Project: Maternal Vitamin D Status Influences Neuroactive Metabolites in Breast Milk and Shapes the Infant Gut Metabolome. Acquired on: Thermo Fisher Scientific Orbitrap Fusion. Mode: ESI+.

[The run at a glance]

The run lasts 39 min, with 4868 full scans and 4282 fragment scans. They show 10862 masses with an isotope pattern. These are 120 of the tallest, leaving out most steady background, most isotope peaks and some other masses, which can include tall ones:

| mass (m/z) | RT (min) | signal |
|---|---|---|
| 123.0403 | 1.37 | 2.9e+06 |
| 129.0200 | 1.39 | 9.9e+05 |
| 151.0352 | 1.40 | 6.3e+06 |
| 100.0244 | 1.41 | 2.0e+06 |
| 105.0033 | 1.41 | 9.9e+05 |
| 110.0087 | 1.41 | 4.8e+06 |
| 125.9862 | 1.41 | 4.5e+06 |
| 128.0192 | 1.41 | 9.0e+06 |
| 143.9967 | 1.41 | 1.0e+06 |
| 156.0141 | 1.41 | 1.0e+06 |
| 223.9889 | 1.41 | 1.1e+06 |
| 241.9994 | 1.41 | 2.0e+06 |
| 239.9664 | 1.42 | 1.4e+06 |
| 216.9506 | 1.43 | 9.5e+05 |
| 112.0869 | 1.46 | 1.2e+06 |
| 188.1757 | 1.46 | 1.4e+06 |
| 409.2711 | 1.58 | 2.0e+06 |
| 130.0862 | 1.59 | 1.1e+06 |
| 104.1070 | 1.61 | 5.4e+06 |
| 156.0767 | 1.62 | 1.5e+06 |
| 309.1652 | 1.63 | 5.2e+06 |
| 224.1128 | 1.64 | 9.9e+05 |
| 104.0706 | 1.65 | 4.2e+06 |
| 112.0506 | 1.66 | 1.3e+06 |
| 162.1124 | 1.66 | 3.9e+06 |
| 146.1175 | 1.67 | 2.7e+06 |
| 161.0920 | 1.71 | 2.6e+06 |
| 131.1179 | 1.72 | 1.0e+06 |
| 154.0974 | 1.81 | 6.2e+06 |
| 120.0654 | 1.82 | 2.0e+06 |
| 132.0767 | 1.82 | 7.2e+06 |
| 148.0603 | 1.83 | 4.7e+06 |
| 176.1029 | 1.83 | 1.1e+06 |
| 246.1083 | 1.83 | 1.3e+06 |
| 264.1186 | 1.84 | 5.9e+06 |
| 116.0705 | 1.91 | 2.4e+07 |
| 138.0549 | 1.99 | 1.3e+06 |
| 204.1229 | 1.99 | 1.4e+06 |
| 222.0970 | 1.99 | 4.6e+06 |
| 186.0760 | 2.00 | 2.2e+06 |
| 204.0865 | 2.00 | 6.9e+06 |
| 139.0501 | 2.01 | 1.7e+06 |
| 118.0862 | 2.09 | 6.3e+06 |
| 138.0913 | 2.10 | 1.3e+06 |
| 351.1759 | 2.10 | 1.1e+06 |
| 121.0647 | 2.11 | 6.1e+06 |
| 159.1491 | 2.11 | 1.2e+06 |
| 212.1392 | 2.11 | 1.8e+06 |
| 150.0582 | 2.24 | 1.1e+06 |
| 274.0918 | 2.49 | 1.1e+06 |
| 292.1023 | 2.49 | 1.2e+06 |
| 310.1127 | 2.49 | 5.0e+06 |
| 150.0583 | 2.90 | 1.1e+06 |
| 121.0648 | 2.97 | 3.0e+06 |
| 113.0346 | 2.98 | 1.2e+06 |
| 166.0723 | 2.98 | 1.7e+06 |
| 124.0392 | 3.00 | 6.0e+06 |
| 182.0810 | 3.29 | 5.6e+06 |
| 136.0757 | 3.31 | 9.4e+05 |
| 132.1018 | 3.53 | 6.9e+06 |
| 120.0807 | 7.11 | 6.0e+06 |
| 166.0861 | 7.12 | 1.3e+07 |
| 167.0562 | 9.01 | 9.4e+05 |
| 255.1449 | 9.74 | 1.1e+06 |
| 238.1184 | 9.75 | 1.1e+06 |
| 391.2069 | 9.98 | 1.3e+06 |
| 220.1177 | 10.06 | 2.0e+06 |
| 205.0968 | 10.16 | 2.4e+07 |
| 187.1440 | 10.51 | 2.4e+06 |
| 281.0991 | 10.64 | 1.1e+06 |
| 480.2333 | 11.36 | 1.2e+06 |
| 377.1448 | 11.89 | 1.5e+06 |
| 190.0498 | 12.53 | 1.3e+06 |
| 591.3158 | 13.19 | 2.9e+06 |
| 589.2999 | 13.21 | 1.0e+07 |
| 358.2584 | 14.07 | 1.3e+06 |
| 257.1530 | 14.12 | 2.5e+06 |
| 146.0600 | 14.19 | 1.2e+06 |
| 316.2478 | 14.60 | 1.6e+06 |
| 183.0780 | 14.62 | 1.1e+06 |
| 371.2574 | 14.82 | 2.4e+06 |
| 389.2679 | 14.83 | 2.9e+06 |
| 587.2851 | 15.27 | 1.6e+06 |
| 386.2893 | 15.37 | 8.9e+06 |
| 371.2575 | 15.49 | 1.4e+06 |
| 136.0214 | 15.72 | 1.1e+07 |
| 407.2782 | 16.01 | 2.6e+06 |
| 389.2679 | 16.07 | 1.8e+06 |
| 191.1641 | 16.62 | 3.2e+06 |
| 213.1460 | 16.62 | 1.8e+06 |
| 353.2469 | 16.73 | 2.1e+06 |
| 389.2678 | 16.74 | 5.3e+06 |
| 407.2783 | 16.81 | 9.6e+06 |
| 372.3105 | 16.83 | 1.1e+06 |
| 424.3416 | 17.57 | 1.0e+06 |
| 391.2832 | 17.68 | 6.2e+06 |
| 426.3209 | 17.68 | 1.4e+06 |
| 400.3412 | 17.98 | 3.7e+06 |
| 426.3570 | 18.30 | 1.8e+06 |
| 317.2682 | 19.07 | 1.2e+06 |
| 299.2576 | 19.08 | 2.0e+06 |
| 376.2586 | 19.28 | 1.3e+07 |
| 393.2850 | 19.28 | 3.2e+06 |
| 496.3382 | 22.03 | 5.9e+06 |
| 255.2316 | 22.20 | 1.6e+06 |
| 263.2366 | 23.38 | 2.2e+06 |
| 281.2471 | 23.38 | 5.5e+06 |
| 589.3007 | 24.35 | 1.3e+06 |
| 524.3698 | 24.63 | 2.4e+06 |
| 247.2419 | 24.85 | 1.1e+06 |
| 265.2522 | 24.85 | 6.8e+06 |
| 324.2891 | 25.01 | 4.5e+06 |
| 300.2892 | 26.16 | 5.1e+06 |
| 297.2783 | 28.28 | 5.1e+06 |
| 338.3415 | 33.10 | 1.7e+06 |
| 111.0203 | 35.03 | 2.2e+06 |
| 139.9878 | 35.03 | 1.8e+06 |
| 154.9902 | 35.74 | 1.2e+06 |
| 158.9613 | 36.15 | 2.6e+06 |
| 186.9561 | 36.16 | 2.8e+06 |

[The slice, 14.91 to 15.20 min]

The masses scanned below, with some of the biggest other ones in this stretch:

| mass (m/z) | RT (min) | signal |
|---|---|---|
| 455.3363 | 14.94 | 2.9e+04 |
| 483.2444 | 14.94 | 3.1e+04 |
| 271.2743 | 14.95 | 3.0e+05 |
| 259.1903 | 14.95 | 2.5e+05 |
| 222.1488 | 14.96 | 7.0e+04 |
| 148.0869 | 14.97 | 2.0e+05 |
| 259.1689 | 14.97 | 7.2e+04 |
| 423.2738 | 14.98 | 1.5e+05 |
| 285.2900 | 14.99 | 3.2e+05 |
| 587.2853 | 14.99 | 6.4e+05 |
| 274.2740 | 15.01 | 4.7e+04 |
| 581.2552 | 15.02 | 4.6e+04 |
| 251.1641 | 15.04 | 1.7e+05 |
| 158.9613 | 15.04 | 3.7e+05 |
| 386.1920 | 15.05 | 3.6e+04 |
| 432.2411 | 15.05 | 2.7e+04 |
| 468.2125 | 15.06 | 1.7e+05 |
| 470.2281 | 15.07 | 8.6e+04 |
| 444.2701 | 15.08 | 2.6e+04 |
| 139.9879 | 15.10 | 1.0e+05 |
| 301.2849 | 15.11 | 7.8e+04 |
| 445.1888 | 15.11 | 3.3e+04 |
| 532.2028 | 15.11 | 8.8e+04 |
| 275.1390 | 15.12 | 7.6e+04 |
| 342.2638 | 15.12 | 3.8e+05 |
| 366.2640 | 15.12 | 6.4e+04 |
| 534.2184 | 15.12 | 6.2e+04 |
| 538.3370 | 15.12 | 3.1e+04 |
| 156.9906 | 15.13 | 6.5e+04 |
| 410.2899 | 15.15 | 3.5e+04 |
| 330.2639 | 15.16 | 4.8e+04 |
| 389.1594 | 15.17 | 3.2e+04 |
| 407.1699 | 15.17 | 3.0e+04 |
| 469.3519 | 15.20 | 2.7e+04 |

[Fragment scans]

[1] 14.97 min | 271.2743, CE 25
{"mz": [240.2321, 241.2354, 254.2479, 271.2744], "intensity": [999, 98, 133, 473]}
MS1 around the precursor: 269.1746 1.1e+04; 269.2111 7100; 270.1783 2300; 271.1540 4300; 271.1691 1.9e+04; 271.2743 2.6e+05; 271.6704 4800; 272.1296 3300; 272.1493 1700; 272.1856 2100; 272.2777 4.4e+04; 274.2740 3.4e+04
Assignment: [M+H]+ of C16H34N2O; a weak lead is N-[3-(methylamino)propyl]dodecanamide, CCCCCCCCCCCC(=O)NCCCNC or something close to it.
Assigned peaks:
  m/z 240.2321 C15H30NO+ (CH5N lost)
  m/z 254.2479 C16H32NO+ (NH3 lost)
  m/z 271.2744 precursor

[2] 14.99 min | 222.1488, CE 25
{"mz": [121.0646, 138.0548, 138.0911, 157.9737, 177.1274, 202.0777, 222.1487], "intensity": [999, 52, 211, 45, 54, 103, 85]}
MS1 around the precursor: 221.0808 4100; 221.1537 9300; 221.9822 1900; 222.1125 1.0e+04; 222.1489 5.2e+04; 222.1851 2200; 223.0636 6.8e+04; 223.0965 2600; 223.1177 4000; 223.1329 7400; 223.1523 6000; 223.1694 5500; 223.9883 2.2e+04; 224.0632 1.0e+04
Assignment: The ion is C13H20NO2+. Class: Phenols.
Assigned peaks:
  m/z 121.0646 C8H9O+ (C5H11NO lost)
  m/z 138.0548 C7H8NO2+ (C6H12 lost)
  m/z 138.0911 C8H12NO+ (C5H8O lost)
  m/z 177.1274 C12H17O+ (CH3NO lost)
  m/z 222.1487 precursor

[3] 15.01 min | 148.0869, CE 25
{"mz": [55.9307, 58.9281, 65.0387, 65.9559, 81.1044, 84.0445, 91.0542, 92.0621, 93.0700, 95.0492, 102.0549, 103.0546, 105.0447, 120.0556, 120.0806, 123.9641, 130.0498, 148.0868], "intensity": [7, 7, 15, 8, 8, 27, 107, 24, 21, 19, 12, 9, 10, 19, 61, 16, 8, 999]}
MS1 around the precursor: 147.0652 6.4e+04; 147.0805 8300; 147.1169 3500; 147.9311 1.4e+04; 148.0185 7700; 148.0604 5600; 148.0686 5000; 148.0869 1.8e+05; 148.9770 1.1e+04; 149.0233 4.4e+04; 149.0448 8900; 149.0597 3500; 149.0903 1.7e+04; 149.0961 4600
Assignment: Ion C8H10N3+, likely [M+H]+ of C8H9N3; structure open.
Assigned peaks:
  m/z 65.0387 C5H5+ (C3H5N3 lost)
  m/z 91.0542 C7H7+ (CH3N3 lost)
  m/z 92.0621 C7H8+•
  m/z 93.0700 C7H9+ (CHN3 lost)
  m/z 105.0447 C6H5N2+ (C2H5N lost)
  m/z 120.0556 C6H6N3+ (C2H4 lost)
  m/z 148.0868 precursor

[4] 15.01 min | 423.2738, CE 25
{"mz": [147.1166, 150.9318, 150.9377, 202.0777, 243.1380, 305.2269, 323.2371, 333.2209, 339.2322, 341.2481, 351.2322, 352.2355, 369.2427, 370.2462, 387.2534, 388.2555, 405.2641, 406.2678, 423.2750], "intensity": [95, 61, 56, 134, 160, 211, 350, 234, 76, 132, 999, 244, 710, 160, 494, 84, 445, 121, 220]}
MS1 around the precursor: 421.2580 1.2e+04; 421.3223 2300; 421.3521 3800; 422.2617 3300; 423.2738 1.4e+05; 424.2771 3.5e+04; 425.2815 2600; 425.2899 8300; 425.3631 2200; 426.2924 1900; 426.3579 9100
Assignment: The ion is C24H39O6+. Class: Steroids and steroid derivatives.
Assigned peaks:
  m/z 147.1166 C11H15+
  m/z 305.2269 C23H29+
  m/z 323.2371 C23H31O+
  m/z 333.2209 C24H29O+
  m/z 339.2322 C23H31O2+
  m/z 341.2481 C23H33O2+
  m/z 351.2322 C24H31O2+
  m/z 369.2427 C24H33O3+ (3 H2O lost)
  m/z 387.2534 C24H35O4+ (2 H2O lost)
  m/z 405.2641 C24H37O5+ (H2O lost)
  m/z 423.2750 precursor

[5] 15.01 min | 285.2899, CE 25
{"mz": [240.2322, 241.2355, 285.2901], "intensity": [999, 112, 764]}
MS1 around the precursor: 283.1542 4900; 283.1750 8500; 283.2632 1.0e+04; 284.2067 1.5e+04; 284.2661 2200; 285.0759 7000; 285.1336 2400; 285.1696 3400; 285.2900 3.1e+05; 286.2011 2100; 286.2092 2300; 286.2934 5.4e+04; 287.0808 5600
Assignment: [M+H]+ of C17H36N2O; probably N-[3-(Dimethylamino)propyl]dodecanamide, CCCCCCCCCCCC(=O)NCCCN(C)C or a near isomer. Class: Fatty Acyls.
Assigned peaks:
  m/z 240.2322 C15H30NO+ (C2H7N lost)
  m/z 285.2901 precursor

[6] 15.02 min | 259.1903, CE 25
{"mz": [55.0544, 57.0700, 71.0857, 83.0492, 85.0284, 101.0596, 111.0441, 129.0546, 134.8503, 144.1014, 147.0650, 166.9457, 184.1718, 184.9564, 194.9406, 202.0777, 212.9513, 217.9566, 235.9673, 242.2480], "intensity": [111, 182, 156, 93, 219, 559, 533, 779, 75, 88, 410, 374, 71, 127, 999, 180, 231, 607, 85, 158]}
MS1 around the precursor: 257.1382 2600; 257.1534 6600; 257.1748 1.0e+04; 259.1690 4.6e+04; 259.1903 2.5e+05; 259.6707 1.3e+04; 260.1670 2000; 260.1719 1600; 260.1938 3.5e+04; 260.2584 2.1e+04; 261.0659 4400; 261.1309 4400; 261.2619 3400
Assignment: Ion C14H27O4+, likely [M+H]+ of C14H26O4; structure open.
Assigned peaks:
  m/z 55.0544 C4H7+
  m/z 57.0700 C4H9+
  m/z 71.0857 C5H11+ (C9H16O4 lost)
  m/z 83.0492 C5H7O+ (C9H20O3 lost)
  m/z 85.0284 C4H5O2+ (C10H22O2 lost)
  m/z 101.0596 C5H9O2+ (C9H18O2 lost)
  m/z 111.0441 C6H7O2+
  m/z 129.0546 C6H9O3+ (C8H18O lost)
  m/z 147.0650 C6H11O4+ (C8H16 lost)
Candidates for C14H26O4 [M+H]+, with the chance of each:
  Mono(2-ethylhexyl) adipate, CCCCC(CC)COC(=O)CCCCC(=O)O: 0.12
  Diisobutyl adipate, CC(C)COC(=O)CCCCC(=O)OCC(C)C: 0.06
  dibutyladipate, CCCCOC(=O)CCCCC(=O)OCCCC: 0.04
  not listed: 0.78

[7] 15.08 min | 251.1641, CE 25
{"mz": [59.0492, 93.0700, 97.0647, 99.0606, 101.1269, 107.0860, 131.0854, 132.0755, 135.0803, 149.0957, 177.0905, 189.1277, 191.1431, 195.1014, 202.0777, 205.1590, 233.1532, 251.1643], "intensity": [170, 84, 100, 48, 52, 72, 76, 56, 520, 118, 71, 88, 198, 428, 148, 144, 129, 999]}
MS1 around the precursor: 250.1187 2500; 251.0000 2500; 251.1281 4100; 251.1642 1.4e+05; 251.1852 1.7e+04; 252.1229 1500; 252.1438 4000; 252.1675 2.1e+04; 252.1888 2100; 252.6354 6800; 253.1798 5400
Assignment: Ion C15H23O3+, likely [M+H]+ of C15H22O3; structure open.
Assigned peaks:
  m/z 59.0492 C3H7O+ (C12H16O2 lost)
  m/z 93.0700 C7H9+ (C8H14O3 lost)
  m/z 97.0647 C6H9O+ (C9H14O2 lost)
  m/z 107.0860 C8H11+ (C7H12O3 lost)
  m/z 131.0854 C10H11+ (C5H12O3 lost)
  m/z 135.0803 C9H11O+ (C6H12O2 lost)
  m/z 149.0957 C10H13O+ (C5H10O2 lost)
  m/z 177.0905 C11H13O2+ (C4H10O lost)
  m/z 189.1277 C13H17O+ (C2H6O2 lost)
  m/z 191.1431 C13H19O+ (C2H4O2 lost)
  m/z 195.1014 C11H15O3+ (C4H8 lost)
  m/z 205.1590 C14H21O+ (CH2O2 lost)
  m/z 233.1532 C15H21O2+ (H2O lost)
  m/z 251.1643 precursor

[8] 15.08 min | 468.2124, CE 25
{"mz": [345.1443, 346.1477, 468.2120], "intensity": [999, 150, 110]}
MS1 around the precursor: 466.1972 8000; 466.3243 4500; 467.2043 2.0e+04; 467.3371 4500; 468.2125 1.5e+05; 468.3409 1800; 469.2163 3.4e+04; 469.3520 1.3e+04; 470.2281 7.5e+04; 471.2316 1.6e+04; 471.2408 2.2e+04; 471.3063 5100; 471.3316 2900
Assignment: [M+H]+ of C25H29N3O6; a weak lead is COc1ccc(NC(=O)NCC2OC(Cc3cc(-c4ccc(OC)cc4)on3)CCC2O)cc1 or something close to it.
Assigned peaks:
  m/z 345.1443 C18H21N2O5+ (C7H9NO lost)
  m/z 468.2120 precursor
Candidates for C25H29N3O6 [M+H]+, with the chance of each:
  COc1ccc(NC(=O)NCC2OC(Cc3cc(-c4ccc(OC)cc4)on3)CCC2O)cc1: 0.33
  COc1ccc(-c2cc(CC3CCC(O)C(CNC(=O)Nc4ccccc4OC)O3)no2)cc1: 0.17
  COc1ccccc1NC(=O)NCC1OC(Cc2cc(COc3ccccc3)on2)CCC1O: 0.05
  COc1ccc(NC(=O)NCC2OC(Cc3cc(COc4ccccc4)on3)CCC2O)cc1: 0.04
  not listed: 0.41

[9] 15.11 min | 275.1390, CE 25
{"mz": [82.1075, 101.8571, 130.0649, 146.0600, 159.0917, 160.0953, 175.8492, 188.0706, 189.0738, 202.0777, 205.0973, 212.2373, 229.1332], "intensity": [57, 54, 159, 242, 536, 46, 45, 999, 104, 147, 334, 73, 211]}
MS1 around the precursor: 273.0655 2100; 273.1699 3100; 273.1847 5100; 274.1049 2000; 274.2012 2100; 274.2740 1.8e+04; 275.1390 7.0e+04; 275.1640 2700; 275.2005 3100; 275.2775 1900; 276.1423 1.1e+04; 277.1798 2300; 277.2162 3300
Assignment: Ion C15H19N2O3+, likely [M+H]+ of C15H18N2O3; structure open. Class: Carboxylic acids and derivatives.
Assigned peaks:
  m/z 130.0649 C9H8N+ (C6H11NO3 lost)
  m/z 146.0600 C9H8NO+ (C6H11NO2 lost)
  m/z 159.0917 C10H11N2+ (C5H8O3 lost)
  m/z 188.0706 C11H10NO2+ (C4H9NO lost)
  m/z 205.0973 C11H13N2O2+ (C4H6O lost)
  m/z 229.1332 C14H17N2O+ (CH2O2 lost)
Candidates for C15H18N2O3 [M+H]+, with the chance of each:
  3-(1H-indol-3-yl)-2-(2-methylpropanamido)propanoic acid, CC(C)C(=O)NC(Cc1c[nH]c2ccccc12)C(=O)O: 0.07
  C4:0 N-Acyl Tryptophan, CCCC(=O)NC(Cc1c[nH]c2ccccc12)C(=O)O (in silico): 0.05
  not listed: 0.88

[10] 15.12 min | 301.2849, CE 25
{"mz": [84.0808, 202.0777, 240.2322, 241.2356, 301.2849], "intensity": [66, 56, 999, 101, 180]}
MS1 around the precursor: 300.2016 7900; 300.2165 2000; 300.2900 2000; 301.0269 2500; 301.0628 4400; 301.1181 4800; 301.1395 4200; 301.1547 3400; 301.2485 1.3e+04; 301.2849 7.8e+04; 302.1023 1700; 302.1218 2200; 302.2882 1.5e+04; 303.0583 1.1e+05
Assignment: [M+H]+ of C17H36N2O2; probably lauramidopropyl dimethylamine oxide, CCCCCCCCCCCC(=O)NCCC[N+](C)(C)[O-] or a near isomer. Class: Fatty Acyls.
Assigned peaks:
  m/z 84.0808 C5H10N+
  m/z 240.2322 C15H30NO+ (C2H7NO lost)
  m/z 301.2849 precursor

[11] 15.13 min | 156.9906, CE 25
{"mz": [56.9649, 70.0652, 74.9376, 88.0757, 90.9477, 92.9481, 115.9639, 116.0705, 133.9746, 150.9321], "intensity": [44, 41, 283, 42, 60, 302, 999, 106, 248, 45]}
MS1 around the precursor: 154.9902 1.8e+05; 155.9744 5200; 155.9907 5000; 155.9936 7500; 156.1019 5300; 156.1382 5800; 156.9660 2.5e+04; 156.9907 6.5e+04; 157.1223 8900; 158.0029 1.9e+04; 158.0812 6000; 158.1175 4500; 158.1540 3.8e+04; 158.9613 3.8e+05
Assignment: Likely inorganic or metal-containing ion.

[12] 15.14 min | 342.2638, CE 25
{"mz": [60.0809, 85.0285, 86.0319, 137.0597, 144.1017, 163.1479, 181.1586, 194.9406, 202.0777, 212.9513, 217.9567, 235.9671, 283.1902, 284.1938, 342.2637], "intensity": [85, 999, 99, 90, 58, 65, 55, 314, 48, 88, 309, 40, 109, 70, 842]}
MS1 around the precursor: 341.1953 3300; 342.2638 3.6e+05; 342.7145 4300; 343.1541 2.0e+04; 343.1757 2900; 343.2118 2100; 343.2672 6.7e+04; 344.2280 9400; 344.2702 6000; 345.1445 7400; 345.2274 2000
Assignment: [M+H]+ of CAR 12:1, C19H35NO4 (rule-based lipid annotation).
Assigned peaks:
  m/z 60.0809 C3H10N+
  m/z 85.0285 C4H5O2+
  m/z 137.0597 C8H9O2+
  m/z 144.1017 C7H14NO2+ (C12H22O2 lost)
  m/z 163.1479 C12H19+ (C7H17NO4 lost)
  m/z 181.1586 C12H21O+ (C7H15NO3 lost)
  m/z 283.1902 C16H27O4+ (C3H9N lost)
  m/z 342.2637 precursor

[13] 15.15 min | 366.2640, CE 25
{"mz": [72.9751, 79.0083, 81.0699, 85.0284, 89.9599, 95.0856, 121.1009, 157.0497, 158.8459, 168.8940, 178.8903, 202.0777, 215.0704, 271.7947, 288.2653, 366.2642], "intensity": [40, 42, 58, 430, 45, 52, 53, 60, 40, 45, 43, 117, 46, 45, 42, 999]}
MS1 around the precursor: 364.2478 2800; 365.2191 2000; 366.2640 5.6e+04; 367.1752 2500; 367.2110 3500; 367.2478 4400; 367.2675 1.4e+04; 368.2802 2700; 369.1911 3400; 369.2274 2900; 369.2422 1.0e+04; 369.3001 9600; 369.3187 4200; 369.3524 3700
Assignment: Tentative composition C21H36NO4+.
Assigned peaks:
  m/z 81.0699 C6H9+
  m/z 85.0284 C4H5O2+
  m/z 95.0856 C7H11+
  m/z 121.1009 C9H13+
  m/z 157.0497 C7H9O4+
  m/z 366.2642 precursor

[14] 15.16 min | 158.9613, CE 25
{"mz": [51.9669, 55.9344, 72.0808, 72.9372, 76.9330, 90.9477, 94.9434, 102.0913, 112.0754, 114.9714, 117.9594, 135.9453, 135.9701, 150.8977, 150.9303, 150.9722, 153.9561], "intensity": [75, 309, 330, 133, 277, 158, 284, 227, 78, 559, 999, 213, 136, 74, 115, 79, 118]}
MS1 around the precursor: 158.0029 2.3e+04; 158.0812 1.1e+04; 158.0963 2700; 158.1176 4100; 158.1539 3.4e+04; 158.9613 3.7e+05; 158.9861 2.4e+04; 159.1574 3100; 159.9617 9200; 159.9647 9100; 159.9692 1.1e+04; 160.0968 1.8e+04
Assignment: Likely salt cluster ion.

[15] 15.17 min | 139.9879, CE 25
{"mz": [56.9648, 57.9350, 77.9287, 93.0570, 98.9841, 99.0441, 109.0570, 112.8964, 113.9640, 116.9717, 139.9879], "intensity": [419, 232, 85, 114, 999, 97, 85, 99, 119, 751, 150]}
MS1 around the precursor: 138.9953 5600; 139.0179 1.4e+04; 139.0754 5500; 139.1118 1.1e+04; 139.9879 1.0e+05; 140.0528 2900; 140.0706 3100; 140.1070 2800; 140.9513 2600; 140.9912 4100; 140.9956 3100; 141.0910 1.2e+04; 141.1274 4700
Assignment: Likely inorganic or metal-containing ion.

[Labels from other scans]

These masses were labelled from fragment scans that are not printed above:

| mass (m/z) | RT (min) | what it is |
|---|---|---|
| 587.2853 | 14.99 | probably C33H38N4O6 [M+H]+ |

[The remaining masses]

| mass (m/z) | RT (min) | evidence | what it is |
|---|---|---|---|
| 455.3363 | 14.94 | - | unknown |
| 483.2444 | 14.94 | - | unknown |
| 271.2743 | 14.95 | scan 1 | tentatively N-[3-(methylamino)propyl]dodecanamide or an isomer, C16H34N2O [M+H]+, usually a lab contaminant |
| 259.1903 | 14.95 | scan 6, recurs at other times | probably C14H26O4 [M+H]+ (perhaps background, or a peak's tail) |
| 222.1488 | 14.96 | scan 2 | C13H20NO2+ |
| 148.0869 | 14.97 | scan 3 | probably C8H9N3 [M+H]+ |
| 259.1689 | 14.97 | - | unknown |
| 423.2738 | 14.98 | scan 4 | C24H39O6+ |
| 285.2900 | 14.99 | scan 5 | likely N-[3-(Dimethylamino)propyl]dodecanamide or an isomer, C17H36N2O [M+H]+, usually a lab contaminant |
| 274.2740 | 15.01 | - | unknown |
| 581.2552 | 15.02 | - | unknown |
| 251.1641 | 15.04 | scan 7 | probably C15H22O3 [M+H]+ |
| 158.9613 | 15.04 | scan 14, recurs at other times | probably a salt cluster ion (perhaps background, or a peak's tail) |
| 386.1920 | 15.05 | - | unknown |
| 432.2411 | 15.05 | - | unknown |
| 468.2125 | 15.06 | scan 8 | tentatively COc1ccc(NC(=O)NCC2OC(Cc3cc(-c4ccc(OC)cc4)on3)CCC2O)cc1 or an isomer, C25H29N3O6 [M+H]+ |
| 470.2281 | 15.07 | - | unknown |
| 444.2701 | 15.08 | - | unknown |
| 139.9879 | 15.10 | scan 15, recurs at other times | probably an inorganic or metal-containing ion (perhaps background, or a peak's tail) |
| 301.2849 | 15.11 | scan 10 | likely lauramidopropyl dimethylamine oxide or an isomer, C17H36N2O2 [M+H]+, usually a lab contaminant |
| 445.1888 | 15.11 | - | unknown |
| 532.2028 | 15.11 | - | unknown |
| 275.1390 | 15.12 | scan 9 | probably C15H18N2O3 [M+H]+ |
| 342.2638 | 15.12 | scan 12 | CAR 12:1, C19H35NO4 [M+H]+ |
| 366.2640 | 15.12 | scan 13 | tentatively C21H36NO4+ |
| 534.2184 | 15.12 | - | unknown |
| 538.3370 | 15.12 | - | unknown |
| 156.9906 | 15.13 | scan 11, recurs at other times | probably an inorganic or metal-containing ion (perhaps background, or a peak's tail) |
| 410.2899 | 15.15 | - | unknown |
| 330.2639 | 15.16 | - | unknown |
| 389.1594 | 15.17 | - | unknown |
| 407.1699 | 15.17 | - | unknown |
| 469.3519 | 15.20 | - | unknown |